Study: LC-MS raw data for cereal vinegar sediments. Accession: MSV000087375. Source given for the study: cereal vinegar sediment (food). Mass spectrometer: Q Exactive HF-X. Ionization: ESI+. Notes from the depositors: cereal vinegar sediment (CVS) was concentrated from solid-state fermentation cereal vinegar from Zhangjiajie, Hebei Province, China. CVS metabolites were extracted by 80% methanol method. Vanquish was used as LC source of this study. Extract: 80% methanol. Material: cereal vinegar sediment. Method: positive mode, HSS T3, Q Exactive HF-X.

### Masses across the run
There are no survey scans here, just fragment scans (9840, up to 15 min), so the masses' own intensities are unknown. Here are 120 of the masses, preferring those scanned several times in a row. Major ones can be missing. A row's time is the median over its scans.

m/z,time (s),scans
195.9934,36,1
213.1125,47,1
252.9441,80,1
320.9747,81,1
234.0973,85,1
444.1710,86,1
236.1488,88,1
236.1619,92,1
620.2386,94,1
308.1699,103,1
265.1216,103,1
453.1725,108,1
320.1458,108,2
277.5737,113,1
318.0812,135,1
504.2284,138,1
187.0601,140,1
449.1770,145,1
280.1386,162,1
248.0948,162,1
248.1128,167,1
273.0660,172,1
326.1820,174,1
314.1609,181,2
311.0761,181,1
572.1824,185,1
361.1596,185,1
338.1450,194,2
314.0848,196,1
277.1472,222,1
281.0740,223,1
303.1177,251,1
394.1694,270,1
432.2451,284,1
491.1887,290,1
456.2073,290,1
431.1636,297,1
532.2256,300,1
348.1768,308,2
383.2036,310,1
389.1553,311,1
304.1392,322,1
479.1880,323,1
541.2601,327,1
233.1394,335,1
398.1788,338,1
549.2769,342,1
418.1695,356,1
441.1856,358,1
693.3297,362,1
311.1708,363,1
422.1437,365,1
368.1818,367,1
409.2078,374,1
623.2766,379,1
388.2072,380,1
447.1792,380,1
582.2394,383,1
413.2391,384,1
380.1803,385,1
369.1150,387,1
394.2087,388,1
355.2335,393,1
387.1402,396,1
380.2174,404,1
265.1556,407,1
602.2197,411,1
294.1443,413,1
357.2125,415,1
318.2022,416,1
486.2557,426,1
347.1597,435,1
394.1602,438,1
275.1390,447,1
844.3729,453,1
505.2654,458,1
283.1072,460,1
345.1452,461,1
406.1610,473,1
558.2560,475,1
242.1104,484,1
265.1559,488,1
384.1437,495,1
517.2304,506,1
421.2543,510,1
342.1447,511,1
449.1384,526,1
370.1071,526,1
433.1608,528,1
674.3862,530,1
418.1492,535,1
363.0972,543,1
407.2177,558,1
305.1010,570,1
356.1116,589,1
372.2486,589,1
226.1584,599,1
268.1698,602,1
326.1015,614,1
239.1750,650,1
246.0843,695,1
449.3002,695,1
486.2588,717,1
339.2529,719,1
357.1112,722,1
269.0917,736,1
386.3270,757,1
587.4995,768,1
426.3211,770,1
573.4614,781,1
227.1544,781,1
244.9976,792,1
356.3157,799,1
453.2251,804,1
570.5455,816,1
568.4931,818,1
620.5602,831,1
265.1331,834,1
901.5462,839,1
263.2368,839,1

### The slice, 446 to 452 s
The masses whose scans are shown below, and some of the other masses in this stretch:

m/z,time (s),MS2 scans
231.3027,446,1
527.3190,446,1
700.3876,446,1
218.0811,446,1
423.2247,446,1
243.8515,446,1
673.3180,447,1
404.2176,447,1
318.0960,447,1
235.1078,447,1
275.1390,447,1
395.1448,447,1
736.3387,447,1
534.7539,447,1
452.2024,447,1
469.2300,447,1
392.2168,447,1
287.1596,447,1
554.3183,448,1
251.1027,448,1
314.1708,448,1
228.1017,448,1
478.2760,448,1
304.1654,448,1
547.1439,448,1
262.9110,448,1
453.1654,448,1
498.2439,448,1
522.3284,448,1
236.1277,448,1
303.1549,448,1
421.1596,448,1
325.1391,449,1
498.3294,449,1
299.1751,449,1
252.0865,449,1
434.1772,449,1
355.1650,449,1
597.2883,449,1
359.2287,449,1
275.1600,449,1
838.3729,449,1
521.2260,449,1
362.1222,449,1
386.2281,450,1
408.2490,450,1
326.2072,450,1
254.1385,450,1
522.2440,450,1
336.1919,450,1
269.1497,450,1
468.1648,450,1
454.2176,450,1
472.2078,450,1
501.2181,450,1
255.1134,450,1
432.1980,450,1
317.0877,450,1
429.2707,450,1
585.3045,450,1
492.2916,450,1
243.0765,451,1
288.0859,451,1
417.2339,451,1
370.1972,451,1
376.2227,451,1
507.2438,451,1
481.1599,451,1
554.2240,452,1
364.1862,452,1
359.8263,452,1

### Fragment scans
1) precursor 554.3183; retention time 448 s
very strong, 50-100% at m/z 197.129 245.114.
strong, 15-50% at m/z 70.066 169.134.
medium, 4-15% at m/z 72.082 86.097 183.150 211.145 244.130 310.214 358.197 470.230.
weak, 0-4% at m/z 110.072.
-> Likely formula C26H43N5O8 ([M+H]+, ion C26H44N5O8+). Confidence 1.00.
Peaks: 70.066 = C4H8N+ | 72.082 = C4H10N+ | 86.097 = C5H12N+ | 169.134 = C9H17N2O+ | 183.150 = C10H19N2O+ | 197.129 = C10H17N2O2+ | 211.145 = C11H19N2O2+ | 244.130 = C10H18N3O4+ | 245.114 = C10H17N2O5+ | 310.214 = C16H28N3O3+

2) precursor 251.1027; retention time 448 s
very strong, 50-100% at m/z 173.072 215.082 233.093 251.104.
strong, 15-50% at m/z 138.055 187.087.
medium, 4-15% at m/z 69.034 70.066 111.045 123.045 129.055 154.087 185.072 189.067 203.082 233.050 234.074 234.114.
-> Formula only (level 4): ion C12H15N2O4+; adduct uncertain.
Peaks: 69.034 = C4H5O+ | 70.066 = C4H8N+ | 111.045 = C6H7O2+ | 123.045 = C7H7O2+ | 129.055 = C6H9O3+ | 138.055 = C7H8NO2+ | 154.087 = C8H12NO2+ (C4H3NO2 lost) | 173.072 = C10H9N2O+ (C2H6O3 lost) | 185.072 = C11H9N2O+ | 187.087 = C11H11N2O+ (CH2O2 + H2O lost) | 189.067 = C10H9N2O2+ (C2H6O2 lost) | 203.082 = C11H11N2O2+ (CH4O2 lost) | 215.082 = C12H11N2O2+ (2 H2O lost) | 233.093 = C12H13N2O3+ (H2O lost) | 251.104 = C12H15N2O4+ precursor

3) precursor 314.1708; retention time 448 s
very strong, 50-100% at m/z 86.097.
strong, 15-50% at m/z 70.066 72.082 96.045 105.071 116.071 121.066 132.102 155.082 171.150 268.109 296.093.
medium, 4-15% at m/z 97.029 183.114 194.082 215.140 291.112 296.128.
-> Likely formula C14H23N3O5 ([M+H]+, ion C14H24N3O5+). A better scan would help confirm this. Confidence 0.74.
Peaks: 70.066 = C4H8N+ | 72.082 = C4H10N+ | 86.097 = C5H12N+ | 96.045 = C5H6NO+ | 97.029 = C5H5O2+ | 105.071 = C8H9+ | 116.071 = C5H10NO2+ | 121.066 = C8H9O+ | 132.102 = C6H14NO2+ | 155.082 = C7H11N2O2+ | 171.150 = C9H19N2O+ | 183.114 = C9H15N2O2+ | 194.082 = C10H12NO3+ | 215.140 = C10H19N2O3+ (C4H5NO2 lost)

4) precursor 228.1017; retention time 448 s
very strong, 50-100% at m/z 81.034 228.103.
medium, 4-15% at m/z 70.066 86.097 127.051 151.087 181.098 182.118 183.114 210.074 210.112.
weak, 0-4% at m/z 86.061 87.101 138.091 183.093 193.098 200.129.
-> Ion formula probably C14H14NO2+. This ion alone may not settle the call. Confidence 0.88.
Peaks: 70.066 = C4H8N+ | 81.034 = C5H5O+ | 228.103 = C14H14NO2+ precursor

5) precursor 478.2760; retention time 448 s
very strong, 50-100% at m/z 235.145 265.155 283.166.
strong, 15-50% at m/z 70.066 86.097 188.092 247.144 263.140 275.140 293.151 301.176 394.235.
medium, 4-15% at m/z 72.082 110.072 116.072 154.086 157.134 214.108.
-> Ion formula probably C21H40N3O9+. The call may need more than this one scan. Confidence 0.53.
Peaks: 70.066 = C4H8N+ | 72.082 = C4H10N+ | 86.097 = C5H12N+ | 110.072 = C5H8N3+ | 116.072 = C5H10NO2+ | 154.086 = C8H12NO2+ | 157.134 = C8H17N2O+ | 188.092 = C8H14NO4+ | 214.108 = C10H16NO4+ | 235.145 = C13H19N2O2+ | 247.144 = C14H19N2O2+ | 283.166 = C14H23N2O4+ | 394.235 = C20H32N3O5+

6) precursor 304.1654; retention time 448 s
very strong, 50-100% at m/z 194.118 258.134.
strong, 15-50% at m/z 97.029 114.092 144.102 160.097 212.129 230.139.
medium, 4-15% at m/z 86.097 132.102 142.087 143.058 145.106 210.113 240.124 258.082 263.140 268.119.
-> Ion formula probably C16H22N3O3+. This ion alone may not settle the call. Confidence 0.72.
Peaks: 86.097 = C5H12N+ | 97.029 = C5H5O2+ | 114.092 = C6H12NO+ | 132.102 = C6H14NO2+ | 142.087 = C7H12NO2+ | 144.102 = C7H14NO2+ | 160.097 = C7H14NO3+ | 194.118 = C11H16NO2+ | 210.113 = C11H16NO3+ (C5H6N2 lost) | 212.129 = C11H18NO3+ (C5H4N2 lost) | 263.140 = C14H19N2O3+ (C2H3N lost)

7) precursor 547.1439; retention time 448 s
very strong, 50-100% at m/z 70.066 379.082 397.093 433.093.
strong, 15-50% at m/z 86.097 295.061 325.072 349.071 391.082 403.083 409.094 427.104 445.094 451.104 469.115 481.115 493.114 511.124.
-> Losses from the precursor: 3 H2O to 493.114. By mass alone: 86.097 C5H12N+, 70.066 C4H8N+. No confident formula. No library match.

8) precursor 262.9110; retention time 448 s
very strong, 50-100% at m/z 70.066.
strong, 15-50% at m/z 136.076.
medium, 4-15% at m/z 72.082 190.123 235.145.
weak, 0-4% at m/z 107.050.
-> No confident formula. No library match.

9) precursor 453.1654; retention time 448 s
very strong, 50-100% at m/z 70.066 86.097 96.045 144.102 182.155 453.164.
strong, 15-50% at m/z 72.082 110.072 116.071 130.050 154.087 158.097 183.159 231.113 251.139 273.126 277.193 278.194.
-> By mass alone: 158.097 C11H12N+, 154.087 C8H12NO2+, 144.102 C7H14NO2+, 130.050 C5H8NO3+, 116.071 C5H10NO2+, 110.072 C5H8N3+, 96.045 C5H6NO+, 86.097 C5H12N+, 72.082 C4H10N+, 70.066 C4H8N+. No confident formula. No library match.

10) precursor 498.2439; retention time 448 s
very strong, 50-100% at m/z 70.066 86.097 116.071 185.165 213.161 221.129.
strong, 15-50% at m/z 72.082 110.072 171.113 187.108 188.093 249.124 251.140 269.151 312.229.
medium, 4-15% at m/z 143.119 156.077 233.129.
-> By mass alone: 171.113 C8H15N2O2+, 156.077 C6H10N3O2+, 143.119 C7H15N2O+, 116.071 C5H10NO2+, 110.072 C5H8N3+, 86.097 C5H12N+, 72.082 C4H10N+, 70.066 C4H8N+. Candidate ion formulas, none certain: C23H36N3O9+, score 0.39. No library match.

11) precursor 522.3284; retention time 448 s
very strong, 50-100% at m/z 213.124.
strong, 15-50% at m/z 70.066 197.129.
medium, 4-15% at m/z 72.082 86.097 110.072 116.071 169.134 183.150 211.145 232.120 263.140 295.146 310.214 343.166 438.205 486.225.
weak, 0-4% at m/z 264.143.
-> Likely formula C26H43N5O6 ([M+H]+, ion C26H44N5O6+). Confidence 0.99.
Peaks: 70.066 = C4H8N+ | 72.082 = C4H10N+ | 86.097 = C5H12N+ | 110.072 = C5H8N3+ | 116.071 = C5H10NO2+ | 169.134 = C9H17N2O+ | 183.150 = C10H19N2O+ | 197.129 = C10H17N2O2+ | 211.145 = C11H19N2O2+ | 213.124 = C10H17N2O3+ | 263.140 = C14H19N2O3+ | 310.214 = C16H28N3O3+

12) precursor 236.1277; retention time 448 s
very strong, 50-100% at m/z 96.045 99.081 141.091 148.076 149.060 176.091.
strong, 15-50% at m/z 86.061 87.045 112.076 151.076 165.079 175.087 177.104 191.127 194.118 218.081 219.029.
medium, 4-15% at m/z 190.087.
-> Ion formula C13H18NO3+; adduct and structure open. Confidence 0.99.
Peaks: 86.061 = C4H8NO+ | 87.045 = C4H7O2+ | 96.045 = C5H6NO+ | 99.081 = C6H11O+ | 112.076 = C6H10NO+ | 141.091 = C8H13O2+ (C5H5NO lost) | 148.076 = C9H10NO+ (C4H8O2 lost) | 149.060 = C9H9O2+ (C4H9NO lost) | 151.076 = C9H11O2+ (C4H7NO lost) | 165.079 = C9H11NO2+• | 190.087 = C11H12NO2+ (C2H6O lost) | 194.118 = C11H16NO2+ (C2H2O lost)

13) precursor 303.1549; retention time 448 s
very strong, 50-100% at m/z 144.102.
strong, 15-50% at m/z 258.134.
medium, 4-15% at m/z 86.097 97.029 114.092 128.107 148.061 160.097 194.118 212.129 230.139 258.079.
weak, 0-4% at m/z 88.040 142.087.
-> Ion formula C13H23N2O6+; adduct and structure open. Confidence 0.98.
Peaks: 86.097 = C5H12N+ | 97.029 = C5H5O2+ | 114.092 = C6H12NO+ | 128.107 = C7H14NO+ | 144.102 = C7H14NO2+ | 148.061 = C5H10NO4+ | 160.097 = C7H14NO3+ | 194.118 = C11H16NO2+ | 212.129 = C11H18NO3+ (C2H5NO3 lost) | 230.139 = C11H20NO4+ (C2H3NO2 lost) | 258.134 = C12H20NO5+ (CH3NO lost)

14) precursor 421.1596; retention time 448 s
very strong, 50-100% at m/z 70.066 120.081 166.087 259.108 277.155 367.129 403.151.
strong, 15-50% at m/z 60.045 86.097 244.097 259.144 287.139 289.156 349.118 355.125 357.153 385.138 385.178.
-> Losses from the precursor: H2O to 403.151, 3 H2O to 367.129, C6H10O5 to 259.108. By mass alone: 120.081 C8H10N+, 86.097 C5H12N+, 70.066 C4H8N+. No confident formula. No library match.

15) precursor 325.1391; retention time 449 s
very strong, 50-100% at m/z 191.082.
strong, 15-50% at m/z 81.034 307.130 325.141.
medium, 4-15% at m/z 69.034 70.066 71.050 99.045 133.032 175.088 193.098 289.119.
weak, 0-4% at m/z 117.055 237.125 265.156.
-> Ion formula C15H21N2O6+; adduct and structure open. Confidence 1.00.
Peaks: 69.034 = C4H5O+ | 70.066 = C4H8N+ | 71.050 = C4H7O+ | 81.034 = C5H5O+ | 99.045 = C5H7O2+ | 175.088 = C10H11N2O+ | 191.082 = C10H11N2O2+ | 193.098 = C10H13N2O2+ | 289.119 = C15H17N2O4+ (2 H2O lost) | 307.130 = C15H19N2O5+ (H2O lost) | 325.141 = C15H21N2O6+ precursor

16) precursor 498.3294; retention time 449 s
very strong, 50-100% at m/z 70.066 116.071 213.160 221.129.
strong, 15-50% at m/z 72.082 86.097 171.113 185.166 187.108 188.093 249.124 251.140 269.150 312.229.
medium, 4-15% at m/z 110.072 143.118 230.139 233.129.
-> Likely formula C24H43N5O6 ([M+H]+, ion C24H44N5O6+). Confidence 0.95. Likely class: Polypeptides.
Peaks: 70.066 = C4H8N+ | 72.082 = C4H10N+ | 86.097 = C5H12N+ | 110.072 = C5H8N3+ | 116.071 = C5H10NO2+ | 143.118 = C7H15N2O+ | 171.113 = C8H15N2O2+ | 185.166 = C10H21N2O+ | 187.108 = C8H15N2O3+ | 188.093 = C8H14NO4+ | 213.160 = C11H21N2O2+ | 221.129 = C12H17N2O2+ | 230.139 = C11H20NO4+ | 233.129 = C13H17N2O2+ | 249.124 = C13H17N2O3+ | 251.140 = C13H19N2O3+ | 269.150 = C13H21N2O4+ | 312.229 = C16H30N3O3+

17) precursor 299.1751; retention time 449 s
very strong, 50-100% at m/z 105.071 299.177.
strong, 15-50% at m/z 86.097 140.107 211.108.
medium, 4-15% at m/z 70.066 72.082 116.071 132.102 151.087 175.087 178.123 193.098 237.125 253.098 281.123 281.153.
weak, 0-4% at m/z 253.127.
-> Candidate ion formulas, none certain: C18H23N2O2+, score 0.65. The first would be C18H22N2O2 as [M+H]+. Under C18H23N2O2+: assigned ions: 193.098 C10H13N2O2+, 178.123 C11H16NO+, 175.087 C10H11N2O+, 151.087 C8H11N2O+, 140.107 C8H14NO+, 132.102 C6H14NO2+, 116.071 C5H10NO2+, 105.071 C8H9+, 86.097 C5H12N+, 72.082 C4H10N+, 70.066 C4H8N+. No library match.

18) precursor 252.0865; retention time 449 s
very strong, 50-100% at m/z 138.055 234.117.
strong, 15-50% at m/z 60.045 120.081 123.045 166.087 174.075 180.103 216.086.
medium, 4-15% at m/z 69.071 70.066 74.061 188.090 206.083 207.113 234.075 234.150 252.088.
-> Likely formula C12H13NO5 ([M+H]+, ion C12H14NO5+). Confidence 0.71.
Peaks: 60.045 = C2H6NO+ | 69.071 = C5H9+ | 70.066 = C4H8N+ | 74.061 = C3H8NO+ | 120.081 = C8H10N+ | 123.045 = C7H7O2+ | 138.055 = C7H8NO2+ | 166.087 = C9H12NO2+ (C3H2O3 lost) | 180.103 = C10H14NO2+ (C2O3 lost) | 206.083 = C11H12NO3+ (CH2O2 lost) | 252.088 = C12H14NO5+ precursor
Chance of each structure for C12H13NO5 [M+H]+: 5-(1,3-benzodioxol-5-ylamino)-5-oxopentanoic acid, O=C(O)CCCC(=O)Nc1ccc2c(c1)OCO2, p=13% | C=CCC1(C(=O)OC)C(=CC=O)OC2CC(=O)N21, p=5% | something else, p=82%

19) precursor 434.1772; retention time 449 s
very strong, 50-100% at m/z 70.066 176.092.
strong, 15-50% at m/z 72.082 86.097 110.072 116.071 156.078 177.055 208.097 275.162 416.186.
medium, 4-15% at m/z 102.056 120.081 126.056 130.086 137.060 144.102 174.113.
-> Losses from the precursor: C12H20O10 to 110.072. By mass alone: 174.113 C8H16NO3+, 156.078 C6H10N3O2+, 144.102 C7H14NO2+, 130.086 C6H12NO2+, 126.056 C6H8NO2+, 120.081 C8H10N+, 116.071 C5H10NO2+, 110.072 C5H8N3+, 102.056 C4H8NO2+, 86.097 C5H12N+, 72.082 C4H10N+, 70.066 C4H8N+. Candidate ion formulas, none certain: C17H28N3O10+, score 0.33; C18H32N3O5S2+, score 0.10. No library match.

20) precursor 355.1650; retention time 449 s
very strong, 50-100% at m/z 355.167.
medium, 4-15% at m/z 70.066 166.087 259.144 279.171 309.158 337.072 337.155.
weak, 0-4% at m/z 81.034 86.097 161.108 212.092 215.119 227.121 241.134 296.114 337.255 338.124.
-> Ion formula probably C20H23N2O4+.

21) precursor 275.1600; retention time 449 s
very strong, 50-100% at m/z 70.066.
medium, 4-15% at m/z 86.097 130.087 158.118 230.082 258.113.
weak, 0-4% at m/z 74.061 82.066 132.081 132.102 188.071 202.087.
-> Likely formula C12H22N2O5 ([M+H]+, ion C12H23N2O5+). Confidence 0.96.
Peaks: 70.066 = C4H8N+ | 86.097 = C5H12N+ | 130.087 = C6H12NO2+ | 158.118 = C8H16NO2+

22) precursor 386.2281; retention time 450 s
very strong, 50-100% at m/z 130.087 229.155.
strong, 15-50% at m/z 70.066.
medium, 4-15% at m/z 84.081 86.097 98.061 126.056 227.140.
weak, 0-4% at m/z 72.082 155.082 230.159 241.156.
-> Level 3: related to the [M+H]+ ion of diprotin A, CCC(C)C(N)C(=O)N1CCCC1C(=O)NC(C(=O)O)C(C)CC, with +CO2 (+43.9898 Da). So [M+H]+ of C18H31N3O6. Likely change: a carboxyl group added. The link is tentative.
Peaks: 70.066 = C4H8N+ | 72.082 = C4H10N+ | 84.081 = C5H10N+ | 86.097 = C5H12N+ | 98.061 = C5H8NO+ | 126.056 = C6H8NO2+ | 130.087 = C6H12NO2+ | 227.140 = C11H19N2O3+ | 229.155 = C11H21N2O3+

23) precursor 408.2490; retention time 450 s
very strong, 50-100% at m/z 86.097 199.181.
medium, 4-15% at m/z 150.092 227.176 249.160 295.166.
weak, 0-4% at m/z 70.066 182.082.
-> [M+H]+ of C21H33N3O5; a weak lead is Ile-Ile-Tyr, CCC(C)C(N)C(=O)NC(C(=O)NC(Cc1ccc(O)cc1)C(=O)O)C(C)CC or something close to it. Confidence 0.53. Likely class: Polypeptides.
Peaks: 86.097 = C5H12N+ | 150.092 = C9H12NO+ | 199.181 = C11H23N2O+ | 227.176 = C12H23N2O2+ | 249.160 = C14H21N2O2+ | 295.166 = C15H23N2O4+
Chance of each structure for C21H33N3O5 [M+H]+: Ile-Ile-Tyr, CCC(C)C(N)C(=O)NC(C(=O)NC(Cc1ccc(O)cc1)C(=O)O)C(C)CC, p=14% | Ile-Leu-Tyr, CCC(C)C(N)C(=O)NC(CC(C)C)C(=O)NC(Cc1ccc(O)cc1)C(=O)O, p=8% | Leu-Leu-Tyr, CC(C)CC(N)C(=O)NC(CC(C)C)C(=O)NC(Cc1ccc(O)cc1)C(=O)O, p=6% | Leu-Ile-Tyr, CCC(C)C(NC(=O)C(N)CC(C)C)C(=O)NC(Cc1ccc(O)cc1)C(=O)O, p=6% | something else, p=66%

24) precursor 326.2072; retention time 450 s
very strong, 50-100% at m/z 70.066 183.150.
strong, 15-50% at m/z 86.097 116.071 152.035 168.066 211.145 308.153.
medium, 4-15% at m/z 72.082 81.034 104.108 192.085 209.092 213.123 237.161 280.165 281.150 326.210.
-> Likely formula C16H27N3O4 ([M+H]+, ion C16H28N3O4+). Confidence 0.91.
Peaks: 70.066 = C4H8N+ | 72.082 = C4H10N+ | 81.034 = C5H5O+ | 86.097 = C5H12N+ | 104.108 = C5H14NO+ | 116.071 = C5H10NO2+ | 152.035 = C7H6NO3+ | 168.066 = C8H10NO3+ | 183.150 = C10H19N2O+ | 209.092 = C10H13N2O3+ | 211.145 = C11H19N2O2+ | 213.123 = C10H17N2O3+ | 237.161 = C13H21N2O2+ (C3H7NO2 lost) | 281.150 = C14H21N2O4+ (C2H7N lost) | 326.210 = C16H28N3O4+ precursor
Chance of each structure for C16H27N3O4 [M+H]+: Pro-Leu-Pro, CC(C)CC(NC(=O)C1CCCN1)C(=O)N1CCCC1C(=O)O, p=21% | Pro-Ile-Pro, CCC(C)C(NC(=O)C1CCCN1)C(=O)N1CCCC1C(=O)O, p=18% | something else, p=61%

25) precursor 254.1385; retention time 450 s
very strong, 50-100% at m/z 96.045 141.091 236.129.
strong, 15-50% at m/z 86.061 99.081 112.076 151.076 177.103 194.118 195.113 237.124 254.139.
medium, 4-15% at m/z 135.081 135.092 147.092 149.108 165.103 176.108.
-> Ion formula C13H20NO4+; adduct and structure open. Confidence 0.98.
Peaks: 86.061 = C4H8NO+ | 96.045 = C5H6NO+ | 99.081 = C6H11O+ | 112.076 = C6H10NO+ | 135.081 = C9H11O+ | 141.091 = C8H13O2+ | 151.076 = C9H11O2+ | 176.108 = C11H14NO+ (C2H6O3 lost) | 194.118 = C11H16NO2+ (C2H4O2 lost) | 236.129 = C13H18NO3+ (H2O lost) | 254.139 = C13H20NO4+ precursor

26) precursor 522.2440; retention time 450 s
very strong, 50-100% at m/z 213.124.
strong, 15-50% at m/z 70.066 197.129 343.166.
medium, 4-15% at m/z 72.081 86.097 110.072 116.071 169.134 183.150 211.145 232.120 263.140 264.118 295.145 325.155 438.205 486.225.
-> Likely formula C25H35N3O9 ([M+H]+, ion C25H36N3O9+). Confidence 0.97. Likely class: Carboxylic acids and derivatives.
Peaks: 70.066 = C4H8N+ | 72.081 = C4H10N+ | 86.097 = C5H12N+ | 110.072 = C5H8N3+ | 116.071 = C5H10NO2+ | 169.134 = C9H17N2O+ | 183.150 = C10H19N2O+ | 197.129 = C10H17N2O2+ | 211.145 = C11H19N2O2+ | 213.124 = C10H17N2O3+ | 232.120 = C10H18NO5+ | 263.140 = C14H19N2O3+ | 295.145 = C18H19N2O2+ | 325.155 = C19H21N2O3+ | 343.166 = C19H23N2O4+ | 438.205 = C24H28N3O5+ | 486.225 = C25H32N3O7+ (2 H2O lost)
Chance of each structure for C25H35N3O9 [M+H]+: O=C(CNC(Cc1ccccc1)C(=O)N1CCCC1C(=O)N1CCCC1C(=O)O)C(O)C(O)C(O)CO (in silico), p=16% | something else, p=84%

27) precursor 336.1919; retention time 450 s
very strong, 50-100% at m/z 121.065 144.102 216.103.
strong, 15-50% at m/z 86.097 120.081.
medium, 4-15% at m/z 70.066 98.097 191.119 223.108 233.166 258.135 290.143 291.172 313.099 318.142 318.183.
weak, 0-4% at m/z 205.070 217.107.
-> Likely formula C17H25N3O4 ([M+H]+, ion C17H26N3O4+). Confidence 0.85.
Peaks: 70.066 = C4H8N+ | 86.097 = C5H12N+ | 98.097 = C6H12N+ | 120.081 = C8H10N+ | 121.065 = C8H9O+ | 144.102 = C7H14NO2+ | 191.119 = C11H15N2O+ | 216.103 = C13H14NO2+ | 223.108 = C11H15N2O3+ | 233.166 = C14H21N2O+ | 291.172 = C16H23N2O3+ (CH3NO lost) | 318.183 = C17H24N3O3+ (H2O lost)

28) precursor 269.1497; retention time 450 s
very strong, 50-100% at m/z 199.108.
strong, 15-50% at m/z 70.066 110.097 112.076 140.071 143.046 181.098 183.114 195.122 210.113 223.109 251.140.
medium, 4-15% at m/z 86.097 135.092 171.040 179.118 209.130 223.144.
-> Ion formula C13H21N2O4+; adduct and structure open. Confidence 0.99.
Peaks: 70.066 = C4H8N+ | 86.097 = C5H12N+ | 110.097 = C7H12N+ | 112.076 = C6H10NO+ | 135.092 = C8H11N2+ | 140.071 = C7H10NO2+ | 143.046 = C5H7N2O3+ | 171.040 = C6H7N2O4+ (C7H14 lost) | 179.118 = C10H15N2O+ (C3H6O3 lost) | 181.098 = C9H13N2O2+ (C4H8O2 lost) | 183.114 = C9H15N2O2+ (C4H6O2 lost) | 199.108 = C9H15N2O3+ (C4H6O lost) | 209.130 = C11H17N2O2+ (C2H4O2 lost) | 210.113 = C11H16NO3+ (C2H5NO lost) | 223.109 = C11H15N2O3+ (C2H6O lost) | 251.140 = C13H19N2O3+ (H2O lost)

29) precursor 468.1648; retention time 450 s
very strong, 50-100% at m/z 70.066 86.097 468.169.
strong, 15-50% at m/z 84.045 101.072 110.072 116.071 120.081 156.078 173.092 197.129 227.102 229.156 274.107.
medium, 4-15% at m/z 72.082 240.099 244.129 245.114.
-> By mass alone: 173.092 C7H13N2O3+, 156.078 C6H10N3O2+, 120.081 C8H10N+, 116.071 C5H10NO2+, 110.072 C5H8N3+, 101.072 C4H9N2O+, 86.097 C5H12N+, 84.045 C4H6NO+, 72.082 C4H10N+, 70.066 C4H8N+. No confident formula. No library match.

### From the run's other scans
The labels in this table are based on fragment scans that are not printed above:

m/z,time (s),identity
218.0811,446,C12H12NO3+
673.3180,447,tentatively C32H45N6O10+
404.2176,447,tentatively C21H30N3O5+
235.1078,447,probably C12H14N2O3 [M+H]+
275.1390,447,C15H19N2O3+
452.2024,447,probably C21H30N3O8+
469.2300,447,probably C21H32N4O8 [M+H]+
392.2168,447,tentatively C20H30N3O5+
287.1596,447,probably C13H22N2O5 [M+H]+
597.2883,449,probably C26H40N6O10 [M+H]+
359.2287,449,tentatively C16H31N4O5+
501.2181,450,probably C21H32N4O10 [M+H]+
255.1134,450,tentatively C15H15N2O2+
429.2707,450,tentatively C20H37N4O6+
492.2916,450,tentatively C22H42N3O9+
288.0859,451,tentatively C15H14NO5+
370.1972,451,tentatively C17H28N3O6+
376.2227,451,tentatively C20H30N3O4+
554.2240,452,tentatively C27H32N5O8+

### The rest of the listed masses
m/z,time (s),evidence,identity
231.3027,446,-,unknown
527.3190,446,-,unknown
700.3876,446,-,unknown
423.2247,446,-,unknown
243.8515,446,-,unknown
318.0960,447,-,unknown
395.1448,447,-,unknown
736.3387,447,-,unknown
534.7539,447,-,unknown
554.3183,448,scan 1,probably C26H43N5O8 [M+H]+
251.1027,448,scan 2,C12H15N2O4+
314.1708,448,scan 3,probably C14H23N3O5 [M+H]+
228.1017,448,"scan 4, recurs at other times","tentatively C14H14NO2+ (perhaps background, or a peak's tail)"
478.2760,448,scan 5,tentatively C21H40N3O9+
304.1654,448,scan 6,tentatively C16H22N3O3+
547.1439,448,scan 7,unknown
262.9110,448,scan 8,unknown
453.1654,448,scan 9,unknown
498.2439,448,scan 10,unknown
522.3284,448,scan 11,probably C26H43N5O6 [M+H]+
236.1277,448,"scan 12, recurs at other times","C13H18NO3+ (perhaps background, or a peak's tail)"
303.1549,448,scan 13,C13H23N2O6+
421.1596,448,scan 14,unknown
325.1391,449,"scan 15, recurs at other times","C15H21N2O6+ (perhaps background, or a peak's tail)"
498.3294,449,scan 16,probably C24H43N5O6 [M+H]+
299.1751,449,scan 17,unknown
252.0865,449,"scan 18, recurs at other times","probably C12H13NO5 [M+H]+ (perhaps background, or a peak's tail)"
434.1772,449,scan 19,unknown
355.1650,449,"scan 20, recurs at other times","tentatively C20H23N2O4+ (perhaps background, or a peak's tail)"
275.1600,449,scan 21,probably C12H22N2O5 [M+H]+
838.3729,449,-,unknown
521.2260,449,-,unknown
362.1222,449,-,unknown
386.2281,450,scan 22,probably C18H31N3O6 [M+H]+
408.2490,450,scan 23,"tentatively Ile-Ile-Tyr or an isomer, C21H33N3O5 [M+H]+"
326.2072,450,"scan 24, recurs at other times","probably C16H27N3O4 [M+H]+ (perhaps background, or a peak's tail)"
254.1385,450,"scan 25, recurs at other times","C13H20NO4+ (perhaps background, or a peak's tail)"
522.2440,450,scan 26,probably C25H35N3O9 [M+H]+
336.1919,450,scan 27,probably C17H25N3O4 [M+H]+
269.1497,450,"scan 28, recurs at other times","C13H21N2O4+ (perhaps background, or a peak's tail)"
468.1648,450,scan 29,unknown
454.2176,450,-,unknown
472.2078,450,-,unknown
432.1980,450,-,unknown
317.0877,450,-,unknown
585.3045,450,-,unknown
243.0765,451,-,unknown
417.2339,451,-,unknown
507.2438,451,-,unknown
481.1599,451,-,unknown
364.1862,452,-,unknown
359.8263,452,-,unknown